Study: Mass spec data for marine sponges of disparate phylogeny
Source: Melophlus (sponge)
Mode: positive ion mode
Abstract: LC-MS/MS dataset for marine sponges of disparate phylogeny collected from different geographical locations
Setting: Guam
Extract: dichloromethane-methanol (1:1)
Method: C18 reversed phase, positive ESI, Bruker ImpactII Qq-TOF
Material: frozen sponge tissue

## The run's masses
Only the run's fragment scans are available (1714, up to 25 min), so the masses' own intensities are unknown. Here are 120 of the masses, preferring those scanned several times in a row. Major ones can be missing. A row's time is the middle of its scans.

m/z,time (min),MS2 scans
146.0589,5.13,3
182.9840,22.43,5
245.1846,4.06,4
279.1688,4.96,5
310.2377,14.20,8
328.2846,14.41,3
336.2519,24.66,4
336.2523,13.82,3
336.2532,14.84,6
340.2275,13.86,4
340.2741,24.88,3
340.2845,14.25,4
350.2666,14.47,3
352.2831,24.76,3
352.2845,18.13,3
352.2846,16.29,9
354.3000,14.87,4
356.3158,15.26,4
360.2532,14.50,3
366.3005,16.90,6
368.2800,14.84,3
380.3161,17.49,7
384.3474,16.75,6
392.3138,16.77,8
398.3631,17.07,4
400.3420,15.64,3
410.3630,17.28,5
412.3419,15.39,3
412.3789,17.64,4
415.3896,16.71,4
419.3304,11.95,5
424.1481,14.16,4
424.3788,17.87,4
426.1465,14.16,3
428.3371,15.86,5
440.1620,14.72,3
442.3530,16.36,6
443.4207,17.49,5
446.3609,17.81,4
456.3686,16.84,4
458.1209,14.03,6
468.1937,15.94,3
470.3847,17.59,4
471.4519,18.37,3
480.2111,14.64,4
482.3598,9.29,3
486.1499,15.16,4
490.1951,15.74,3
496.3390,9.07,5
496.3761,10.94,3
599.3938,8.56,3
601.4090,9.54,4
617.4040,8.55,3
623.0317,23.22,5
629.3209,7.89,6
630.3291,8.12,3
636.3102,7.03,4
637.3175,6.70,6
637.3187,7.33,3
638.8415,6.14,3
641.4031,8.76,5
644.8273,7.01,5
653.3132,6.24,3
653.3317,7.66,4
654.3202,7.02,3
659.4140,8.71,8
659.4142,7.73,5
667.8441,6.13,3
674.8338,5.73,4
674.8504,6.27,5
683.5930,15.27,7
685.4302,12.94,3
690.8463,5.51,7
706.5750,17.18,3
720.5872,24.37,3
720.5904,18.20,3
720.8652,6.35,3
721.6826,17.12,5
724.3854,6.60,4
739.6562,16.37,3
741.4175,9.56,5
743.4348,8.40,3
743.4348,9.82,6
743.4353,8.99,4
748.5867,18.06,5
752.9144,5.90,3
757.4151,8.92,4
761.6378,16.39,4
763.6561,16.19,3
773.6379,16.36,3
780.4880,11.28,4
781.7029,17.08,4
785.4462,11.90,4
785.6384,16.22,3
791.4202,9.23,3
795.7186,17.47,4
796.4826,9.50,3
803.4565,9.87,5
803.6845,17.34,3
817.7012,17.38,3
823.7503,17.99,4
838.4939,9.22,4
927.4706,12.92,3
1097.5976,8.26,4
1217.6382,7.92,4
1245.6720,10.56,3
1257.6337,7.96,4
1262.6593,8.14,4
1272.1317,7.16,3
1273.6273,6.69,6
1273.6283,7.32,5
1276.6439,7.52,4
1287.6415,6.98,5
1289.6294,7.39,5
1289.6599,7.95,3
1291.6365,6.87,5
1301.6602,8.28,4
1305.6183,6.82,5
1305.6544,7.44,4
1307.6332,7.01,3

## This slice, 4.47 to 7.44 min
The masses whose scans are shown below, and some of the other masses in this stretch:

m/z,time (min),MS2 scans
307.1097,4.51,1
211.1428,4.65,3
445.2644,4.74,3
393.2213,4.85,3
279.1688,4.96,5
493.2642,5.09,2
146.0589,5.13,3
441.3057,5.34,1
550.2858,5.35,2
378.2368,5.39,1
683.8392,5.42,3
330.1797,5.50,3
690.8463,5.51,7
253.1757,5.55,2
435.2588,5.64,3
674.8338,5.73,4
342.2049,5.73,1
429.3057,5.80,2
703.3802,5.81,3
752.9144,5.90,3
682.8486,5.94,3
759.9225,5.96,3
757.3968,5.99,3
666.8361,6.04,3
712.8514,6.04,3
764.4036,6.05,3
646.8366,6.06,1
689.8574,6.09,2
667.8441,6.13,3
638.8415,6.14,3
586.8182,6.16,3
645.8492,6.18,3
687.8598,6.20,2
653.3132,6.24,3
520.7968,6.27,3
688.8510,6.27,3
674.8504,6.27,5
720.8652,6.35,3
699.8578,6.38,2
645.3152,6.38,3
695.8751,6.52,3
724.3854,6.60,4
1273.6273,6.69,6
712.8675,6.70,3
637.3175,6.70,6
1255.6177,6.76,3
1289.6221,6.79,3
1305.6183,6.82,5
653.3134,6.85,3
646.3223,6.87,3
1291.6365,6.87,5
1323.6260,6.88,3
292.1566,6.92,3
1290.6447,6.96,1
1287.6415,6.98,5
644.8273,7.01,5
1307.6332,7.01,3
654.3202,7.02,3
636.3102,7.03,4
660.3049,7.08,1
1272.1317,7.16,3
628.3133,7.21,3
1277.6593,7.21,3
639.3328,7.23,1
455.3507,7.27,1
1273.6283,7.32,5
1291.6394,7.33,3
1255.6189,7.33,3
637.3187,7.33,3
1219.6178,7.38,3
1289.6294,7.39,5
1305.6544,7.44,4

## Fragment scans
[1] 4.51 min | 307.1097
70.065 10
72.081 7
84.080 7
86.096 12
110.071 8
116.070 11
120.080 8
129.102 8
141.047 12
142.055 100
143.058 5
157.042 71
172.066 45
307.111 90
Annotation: Tentative formulas, best first: C15H19N2O3S+ 0.66. If right, neutral C15H18N2O3S, [M+H]+. Under C15H19N2O3S+: peaks explained: 157.042 C6H9N2OS+, 141.047 C6H9N2S+, 129.102 C6H13N2O+, 120.080 C8H10N+, 116.070 C5H10NO2+, 86.096 C5H12N+, 84.080 C5H10N+, 72.081 C4H10N+, 70.065 C4H8N+. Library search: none.

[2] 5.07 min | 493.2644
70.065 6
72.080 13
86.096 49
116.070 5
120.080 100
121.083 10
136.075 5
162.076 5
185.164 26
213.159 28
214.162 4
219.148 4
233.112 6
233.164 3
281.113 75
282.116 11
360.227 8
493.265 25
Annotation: By mass alone: 120.080 C8H10N+, 86.096 C5H12N+, 72.080 C4H10N+, 70.065 C4H8N+. No formula scored well. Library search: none.

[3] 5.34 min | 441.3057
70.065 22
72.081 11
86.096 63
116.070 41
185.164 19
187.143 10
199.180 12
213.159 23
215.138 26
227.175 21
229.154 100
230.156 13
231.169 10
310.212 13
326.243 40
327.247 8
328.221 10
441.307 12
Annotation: Likely formula C22H40N4O5 ([M+H]+, ion C22H41N4O5+). Estimated probability 0.95. Class: Polypeptides.
Peaks: 441.307 C22H41N4O5+ (precursor); 328.221 C16H30N3O4+; 326.243 C17H32N3O3+; 310.212 C16H28N3O3+; 231.169 C11H23N2O3+; 229.154 C11H21N2O3+; 227.175 C12H23N2O2+; 215.138 C10H19N2O3+; 213.159 C11H21N2O2+; 199.180 C11H23N2O+; 187.143 C9H19N2O2+; 185.164 C10H21N2O+; 116.070 C5H10NO2+; 86.096 C5H12N+; 72.081 C4H10N+; 70.065 C4H8N+

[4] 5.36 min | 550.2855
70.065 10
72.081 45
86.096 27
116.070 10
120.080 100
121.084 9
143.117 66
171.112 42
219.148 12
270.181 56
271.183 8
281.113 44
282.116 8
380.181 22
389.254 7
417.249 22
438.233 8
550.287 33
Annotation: Likely formula C26H39N5O8 ([M+H]+, ion C26H40N5O8+). Estimated probability 1.00.
Peaks: 550.287 C26H40N5O8+ (precursor); 438.233 C20H32N5O6+; 380.181 C18H26N3O6+; 281.113 C13H17N2O5+; 270.181 C13H24N3O3+; 219.148 C13H19N2O+; 171.112 C8H15N2O2+; 143.117 C7H15N2O+; 120.080 C8H10N+; 116.070 C5H10NO2+; 86.096 C5H12N+; 72.081 C4H10N+; 70.065 C4H8N+

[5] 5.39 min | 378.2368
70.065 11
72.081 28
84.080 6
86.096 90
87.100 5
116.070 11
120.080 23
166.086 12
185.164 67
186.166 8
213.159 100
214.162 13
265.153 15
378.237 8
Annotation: Likely formula C20H31N3O4 ([M+H]+, ion C20H32N3O4+). Estimated probability 0.98. Class: Polypeptides.
Peaks: 378.237 C20H32N3O4+ (precursor); 265.153 C14H21N2O3+; 213.159 C11H21N2O2+; 185.164 C10H21N2O+; 166.086 C9H12NO2+; 120.080 C8H10N+; 116.070 C5H10NO2+; 86.096 C5H12N+; 84.080 C5H10N+; 72.081 C4H10N+; 70.065 C4H8N+
Chance of each structure for C20H31N3O4 [M+H]+: Ile-Val-Phe, CCC(C)C(N)C(=O)NC(C(=O)NC(Cc1ccccc1)C(=O)O)C(C)C (44%); Leu-Val-Phe, CC(C)CC(N)C(=O)NC(C(=O)NC(Cc1ccccc1)C(=O)O)C(C)C (4%); Val-Ile-Phe, CCC(C)C(NC(=O)C(N)C(C)C)C(=O)NC(Cc1ccccc1)C(=O)O (3%); something else (49%)

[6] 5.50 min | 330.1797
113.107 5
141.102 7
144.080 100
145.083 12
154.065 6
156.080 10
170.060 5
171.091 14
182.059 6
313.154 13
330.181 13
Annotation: Likely formula C18H23N3O3 ([M+H]+, ion C18H24N3O3+). Estimated probability 1.00. Class: Carboxylic acids and derivatives.
Peaks: 330.181 C18H24N3O3+ (precursor); 313.154 C18H21N2O3+ (NH3 lost); 182.059 C12H8NO+; 171.091 C11H11N2+; 170.060 C11H8NO+; 156.080 C11H10N+; 154.065 C11H8N+; 144.080 C10H10N+; 141.102 C7H13N2O+; 113.107 C6H13N2+
Chance of each structure for C18H23N3O3 [M+H]+: CC(C)CC(NC(=O)C1Cc2c([nH]c3ccccc23)CN1)C(=O)O (in silico) (10%); CCC(C)C(NC(=O)C1Cc2c([nH]c3ccccc23)CN1)C(=O)O (in silico) (3%); something else (87%)

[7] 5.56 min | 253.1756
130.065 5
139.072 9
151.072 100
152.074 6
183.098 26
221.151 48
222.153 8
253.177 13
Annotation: Precursor loses CH4O to 221.151. No formula scored well. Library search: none.

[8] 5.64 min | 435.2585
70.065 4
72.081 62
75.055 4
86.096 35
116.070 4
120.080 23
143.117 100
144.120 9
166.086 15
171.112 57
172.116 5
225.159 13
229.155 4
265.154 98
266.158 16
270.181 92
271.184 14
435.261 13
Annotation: Likely formula C22H34N4O5 ([M+H]+, ion C22H35N4O5+). Estimated probability 1.00. Class: Polypeptides.
Peaks: 435.261 C22H35N4O5+ (precursor); 270.181 C13H24N3O3+; 265.154 C14H21N2O3+; 225.159 C12H21N2O2+; 171.112 C8H15N2O2+; 166.086 C9H12NO2+; 143.117 C7H15N2O+; 120.080 C8H10N+; 116.070 C5H10NO2+; 86.096 C5H12N+; 72.081 C4H10N+

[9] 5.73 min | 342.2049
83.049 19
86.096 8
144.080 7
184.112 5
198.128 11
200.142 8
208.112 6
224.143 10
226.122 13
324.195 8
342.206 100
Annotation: Best ion formula, uncertain: C21H28NO3+. Estimated probability 0.63.
Peaks: 342.206 C21H28NO3+ (precursor); 324.195 C21H26NO2+ (H2O lost); 226.122 C15H16NO+; 224.143 C16H18N+; 208.112 C15H14N+; 200.142 C14H18N+; 198.128 C14H16N+; 184.112 C13H14N+; 144.080 C10H10N+; 86.096 C5H12N+; 83.049 C5H7O+

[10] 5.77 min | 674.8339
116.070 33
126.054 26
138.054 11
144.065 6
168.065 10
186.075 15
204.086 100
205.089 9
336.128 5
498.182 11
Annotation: By mass alone: 144.065 C6H10NO3+, 116.070 C5H10NO2+. No formula scored well. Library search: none.

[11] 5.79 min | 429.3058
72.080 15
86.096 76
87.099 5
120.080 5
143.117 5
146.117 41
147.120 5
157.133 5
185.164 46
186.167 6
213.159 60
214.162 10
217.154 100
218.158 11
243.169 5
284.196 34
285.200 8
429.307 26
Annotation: Likely formula C21H40N4O5 ([M+H]+, ion C21H41N4O5+). Estimated probability 0.90. Class: Polypeptides.
Peaks: 429.307 C21H41N4O5+ (precursor); 284.196 C14H26N3O3+; 243.169 C12H23N2O3+; 217.154 C10H21N2O3+; 213.159 C11H21N2O2+; 185.164 C10H21N2O+; 157.133 C8H17N2O+; 146.117 C7H16NO2+; 143.117 C7H15N2O+; 120.080 C8H10N+; 86.096 C5H12N+; 72.080 C4H10N+

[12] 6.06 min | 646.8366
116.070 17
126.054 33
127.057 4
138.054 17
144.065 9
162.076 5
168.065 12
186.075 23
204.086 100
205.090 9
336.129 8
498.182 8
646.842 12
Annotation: By mass alone: 144.065 C6H10NO3+, 116.070 C5H10NO2+. No formula scored well. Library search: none.

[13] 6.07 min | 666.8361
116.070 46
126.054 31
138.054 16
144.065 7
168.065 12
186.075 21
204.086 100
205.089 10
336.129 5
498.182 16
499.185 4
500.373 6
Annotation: By mass alone: 144.065 C6H10NO3+, 116.070 C5H10NO2+. No formula scored well. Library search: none.

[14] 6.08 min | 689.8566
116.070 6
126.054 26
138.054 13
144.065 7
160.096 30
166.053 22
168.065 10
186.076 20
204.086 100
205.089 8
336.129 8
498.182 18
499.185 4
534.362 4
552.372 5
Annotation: By mass alone: 144.065 C6H10NO3+, 116.070 C5H10NO2+. No formula scored well. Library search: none.

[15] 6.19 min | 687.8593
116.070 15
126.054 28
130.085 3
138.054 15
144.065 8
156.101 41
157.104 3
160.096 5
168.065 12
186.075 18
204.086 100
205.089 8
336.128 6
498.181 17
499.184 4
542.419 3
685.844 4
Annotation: By mass alone: 144.065 C6H10NO3+, 116.070 C5H10NO2+. No formula scored well. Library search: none.

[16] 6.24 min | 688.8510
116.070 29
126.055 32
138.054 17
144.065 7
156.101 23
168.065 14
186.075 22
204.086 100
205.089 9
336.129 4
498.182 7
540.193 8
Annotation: By mass alone: 144.065 C6H10NO3+, 116.070 C5H10NO2+. No formula scored well. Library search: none.

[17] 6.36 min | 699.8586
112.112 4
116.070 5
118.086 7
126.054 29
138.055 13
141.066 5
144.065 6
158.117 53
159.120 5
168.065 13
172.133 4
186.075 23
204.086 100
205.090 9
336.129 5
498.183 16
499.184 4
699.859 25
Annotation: By mass alone: 144.065 C6H10NO3+, 118.086 C5H12NO2+, 116.070 C5H10NO2+. No formula scored well. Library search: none.

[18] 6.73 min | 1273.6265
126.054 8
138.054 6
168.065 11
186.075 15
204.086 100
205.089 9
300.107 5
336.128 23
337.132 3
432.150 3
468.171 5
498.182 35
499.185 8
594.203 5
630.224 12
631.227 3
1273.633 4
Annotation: Composition C61H97N2O26+; not identified further. Estimated probability 0.95. Class: Organooxygen compounds.
Peaks: 1273.633 C61H97N2O26+ (precursor); 336.128 C13H22NO9+; 300.107 C13H18NO7+; 204.086 C8H14NO5+; 186.075 C8H12NO4+; 168.065 C8H10NO3+; 138.054 C7H8NO2+; 126.054 C6H8NO2+

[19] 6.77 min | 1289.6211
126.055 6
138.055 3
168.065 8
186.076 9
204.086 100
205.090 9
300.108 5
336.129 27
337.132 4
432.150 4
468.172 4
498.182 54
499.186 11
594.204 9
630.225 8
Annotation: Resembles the [M+H]+ spectrum of Sarasinoside E (CC(=O)NC1C(OC2COC(OC3CCC4(C)C5CC(O)C6(C)C(=C5CCC4(O)C3(C)C)CCC6C(C)CC(=O)C=C(C)C)C(OC3OC(COC4OCC(O)C(O)C4OC4OC(CO)C(O)C(O)C4O)C(O)C(O)C3NC(C)=O)C2O)OC(CO)C(O)C1O, m/z 1291.6430); the precursor differs by -H2. That gives C61H96N2O27 ([M+H]+).
Peaks: 432.150 C18H26NO11+; 336.129 C13H22NO9+; 300.108 C13H18NO7+; 204.086 C8H14NO5+; 186.076 C8H12NO4+; 168.065 C8H10NO3+; 138.055 C7H8NO2+; 126.055 C6H8NO2+

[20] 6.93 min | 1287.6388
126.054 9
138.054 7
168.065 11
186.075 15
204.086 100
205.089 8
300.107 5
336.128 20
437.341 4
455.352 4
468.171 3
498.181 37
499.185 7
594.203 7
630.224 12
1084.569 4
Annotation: Likely formula C62H98N2O26 ([M+H]+, ion C62H99N2O26+). Estimated probability 0.97.
Peaks: 437.341 C30H45O2+; 336.128 C13H22NO9+; 300.107 C13H18NO7+; 204.086 C8H14NO5+; 186.075 C8H12NO4+; 168.065 C8H10NO3+; 138.054 C7H8NO2+; 126.054 C6H8NO2+

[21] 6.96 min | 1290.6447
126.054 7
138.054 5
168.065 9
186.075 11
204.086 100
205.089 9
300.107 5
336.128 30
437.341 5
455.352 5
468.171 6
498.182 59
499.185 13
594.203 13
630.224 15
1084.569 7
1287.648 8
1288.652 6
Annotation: Composition C62H100NO27+; not identified further. This ion alone may not settle the call. Estimated probability 0.97.
Peaks: 455.352 C30H47O3+; 437.341 C30H45O2+; 336.128 C13H22NO9+; 300.107 C13H18NO7+; 204.086 C8H14NO5+; 186.075 C8H12NO4+; 168.065 C8H10NO3+; 138.054 C7H8NO2+; 126.054 C6H8NO2+

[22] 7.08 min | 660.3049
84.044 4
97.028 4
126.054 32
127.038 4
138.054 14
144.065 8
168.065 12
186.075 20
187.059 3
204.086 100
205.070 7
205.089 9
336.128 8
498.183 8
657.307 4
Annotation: Best ion formula, uncertain: C27H50NO17+. Estimated probability 0.79. Class: Organooxygen compounds.
Peaks: 498.183 C19H32NO14+; 336.128 C13H22NO9+; 205.070 C8H13O6+; 204.086 C8H14NO5+; 186.075 C8H12NO4+; 168.065 C8H10NO3+; 144.065 C6H10NO3+; 138.054 C7H8NO2+; 127.038 C6H7O3+; 126.054 C6H8NO2+; 97.028 C5H5O2+

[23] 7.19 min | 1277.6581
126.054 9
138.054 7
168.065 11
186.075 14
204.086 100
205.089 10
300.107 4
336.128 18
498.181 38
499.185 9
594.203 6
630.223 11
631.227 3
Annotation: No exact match. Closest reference: Sarasinoside M2, CC(=O)NC1C(OC2COC(OC3CCC4(C)C5=CCC6(C)C(=C(CCC4C3(C)C)O5)CCC6C(C)CC(=O)C=C(C)C)C(OC3OC(COC4OCC(O)C(O)C4OC4OC(CO)C(O)C(O)C4O)C(O)C(O)C3NC(C)=O)C2O)OC(CO)C(O)C1O ([M+H]+ 1273.6324), shifted by +4.0313 (+H4). So [M+H]+ of C61H100N2O26. Likely change: four more hydrogens.
Peaks: 336.128 C13H22NO9+; 300.107 C13H18NO7+; 204.086 C8H14NO5+; 186.075 C8H12NO4+; 168.065 C8H10NO3+; 138.054 C7H8NO2+; 126.054 C6H8NO2+

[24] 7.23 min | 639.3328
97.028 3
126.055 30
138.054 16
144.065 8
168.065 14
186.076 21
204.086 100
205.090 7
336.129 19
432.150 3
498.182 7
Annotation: Best ion formula, uncertain: C28H51N2O14+. Estimated probability 0.57.
Peaks: 498.182 C19H32NO14+; 336.129 C13H22NO9+; 204.086 C8H14NO5+; 186.076 C8H12NO4+; 168.065 C8H10NO3+; 144.065 C6H10NO3+; 138.054 C7H8NO2+; 126.055 C6H8NO2+

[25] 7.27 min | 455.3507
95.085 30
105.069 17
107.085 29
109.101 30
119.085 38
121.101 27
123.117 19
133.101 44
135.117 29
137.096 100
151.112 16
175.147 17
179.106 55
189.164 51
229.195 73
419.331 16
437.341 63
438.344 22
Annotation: Composition C30H47O3+; not identified further. Estimated probability 1.00. Class: Prenol lipids.
Peaks: 437.341 C30H45O2+ (H2O lost); 419.331 C30H43O+ (2 H2O lost); 229.195 C17H25+; 189.164 C14H21+; 179.106 C11H15O2+; 175.147 C13H19+; 151.112 C10H15O+; 137.096 C9H13O+; 135.117 C10H15+; 133.101 C10H13+; 123.117 C9H15+; 121.101 C9H13+; 119.085 C9H11+; 109.101 C8H13+; 107.085 C8H11+; 105.069 C8H9+; 95.085 C7H11+

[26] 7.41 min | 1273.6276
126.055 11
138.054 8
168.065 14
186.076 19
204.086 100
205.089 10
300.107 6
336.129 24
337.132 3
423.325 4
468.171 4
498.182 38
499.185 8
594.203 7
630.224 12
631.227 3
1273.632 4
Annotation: Composition C61H97N2O26+; not identified further. Estimated probability 0.95. Class: Organooxygen compounds.
Peaks: 1273.632 C61H97N2O26+ (precursor); 336.129 C13H22NO9+; 300.107 C13H18NO7+; 204.086 C8H14NO5+; 186.076 C8H12NO4+; 168.065 C8H10NO3+; 138.054 C7H8NO2+; 126.055 C6H8NO2+

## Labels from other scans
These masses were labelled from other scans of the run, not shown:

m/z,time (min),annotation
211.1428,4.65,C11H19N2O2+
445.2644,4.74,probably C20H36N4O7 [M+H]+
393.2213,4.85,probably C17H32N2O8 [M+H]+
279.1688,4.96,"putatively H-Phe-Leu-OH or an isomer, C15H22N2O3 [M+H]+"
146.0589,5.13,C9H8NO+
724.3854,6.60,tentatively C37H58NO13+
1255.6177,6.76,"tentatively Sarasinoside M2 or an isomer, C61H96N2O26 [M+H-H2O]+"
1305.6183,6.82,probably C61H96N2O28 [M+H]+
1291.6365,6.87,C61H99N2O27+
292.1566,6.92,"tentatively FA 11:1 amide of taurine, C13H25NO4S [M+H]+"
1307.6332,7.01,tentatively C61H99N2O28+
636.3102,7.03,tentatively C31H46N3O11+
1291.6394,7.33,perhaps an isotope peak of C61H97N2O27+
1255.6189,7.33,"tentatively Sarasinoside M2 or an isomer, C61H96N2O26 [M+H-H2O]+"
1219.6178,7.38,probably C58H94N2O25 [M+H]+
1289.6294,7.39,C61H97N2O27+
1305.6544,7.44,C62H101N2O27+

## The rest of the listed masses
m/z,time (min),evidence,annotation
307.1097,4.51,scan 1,unknown
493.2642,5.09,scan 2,unknown
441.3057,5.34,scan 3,probably C22H40N4O5 [M+H]+
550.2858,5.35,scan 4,probably C26H39N5O8 [M+H]+
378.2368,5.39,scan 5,probably C20H31N3O4 [M+H]+
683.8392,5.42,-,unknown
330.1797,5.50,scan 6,probably C18H23N3O3 [M+H]+
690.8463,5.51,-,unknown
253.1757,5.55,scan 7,unknown
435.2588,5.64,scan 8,probably C22H34N4O5 [M+H]+
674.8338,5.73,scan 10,unknown
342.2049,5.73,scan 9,tentatively C21H28NO3+
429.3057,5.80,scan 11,probably C21H40N4O5 [M+H]+
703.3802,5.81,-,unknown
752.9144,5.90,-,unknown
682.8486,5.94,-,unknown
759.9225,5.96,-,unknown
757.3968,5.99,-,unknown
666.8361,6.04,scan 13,unknown
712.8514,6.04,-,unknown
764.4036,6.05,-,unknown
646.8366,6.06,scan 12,unknown
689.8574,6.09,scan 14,unknown
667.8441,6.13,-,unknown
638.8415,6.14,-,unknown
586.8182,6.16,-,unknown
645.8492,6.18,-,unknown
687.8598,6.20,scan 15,unknown
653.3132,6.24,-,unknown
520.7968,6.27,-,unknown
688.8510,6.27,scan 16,unknown
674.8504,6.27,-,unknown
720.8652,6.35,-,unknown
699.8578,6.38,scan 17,unknown
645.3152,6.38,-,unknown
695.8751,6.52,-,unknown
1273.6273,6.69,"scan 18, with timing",probably [M+H]+ of the molecule that gives 1255.6177 (tentatively Sarasinoside M2 or an isomer)
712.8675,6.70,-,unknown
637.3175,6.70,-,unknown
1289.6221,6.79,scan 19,probably C61H96N2O27 [M+H]+
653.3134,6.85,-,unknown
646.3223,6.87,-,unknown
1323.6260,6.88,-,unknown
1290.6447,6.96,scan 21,probably C62H100NO27+
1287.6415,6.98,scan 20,probably C62H98N2O26 [M+H]+
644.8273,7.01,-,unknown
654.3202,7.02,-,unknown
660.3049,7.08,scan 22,tentatively C27H50NO17+
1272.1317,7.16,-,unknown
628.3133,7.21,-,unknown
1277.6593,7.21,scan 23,probably C61H100N2O26 [M+H]+
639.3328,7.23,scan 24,tentatively C28H51N2O14+
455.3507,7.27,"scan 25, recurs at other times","C30H47O3+ (perhaps background, or a peak's tail)"
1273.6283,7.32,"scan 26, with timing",probably [M+H]+ of the molecule that gives 1255.6189 (tentatively Sarasinoside M2 or an isomer)
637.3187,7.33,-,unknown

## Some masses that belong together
- At 6.76 min, 2 masses probably come from one molecule, tentatively Sarasinoside M2 or an isomer (C61H96N2O26): 1255.6177 [M+H-H2O]+ and 1273.6273 [M+H]+.
- At 7.33 min, 2 masses probably come from one molecule, tentatively Sarasinoside M2 or an isomer (C61H96N2O26): 1255.6189 [M+H-H2O]+ and 1273.6283 [M+H]+.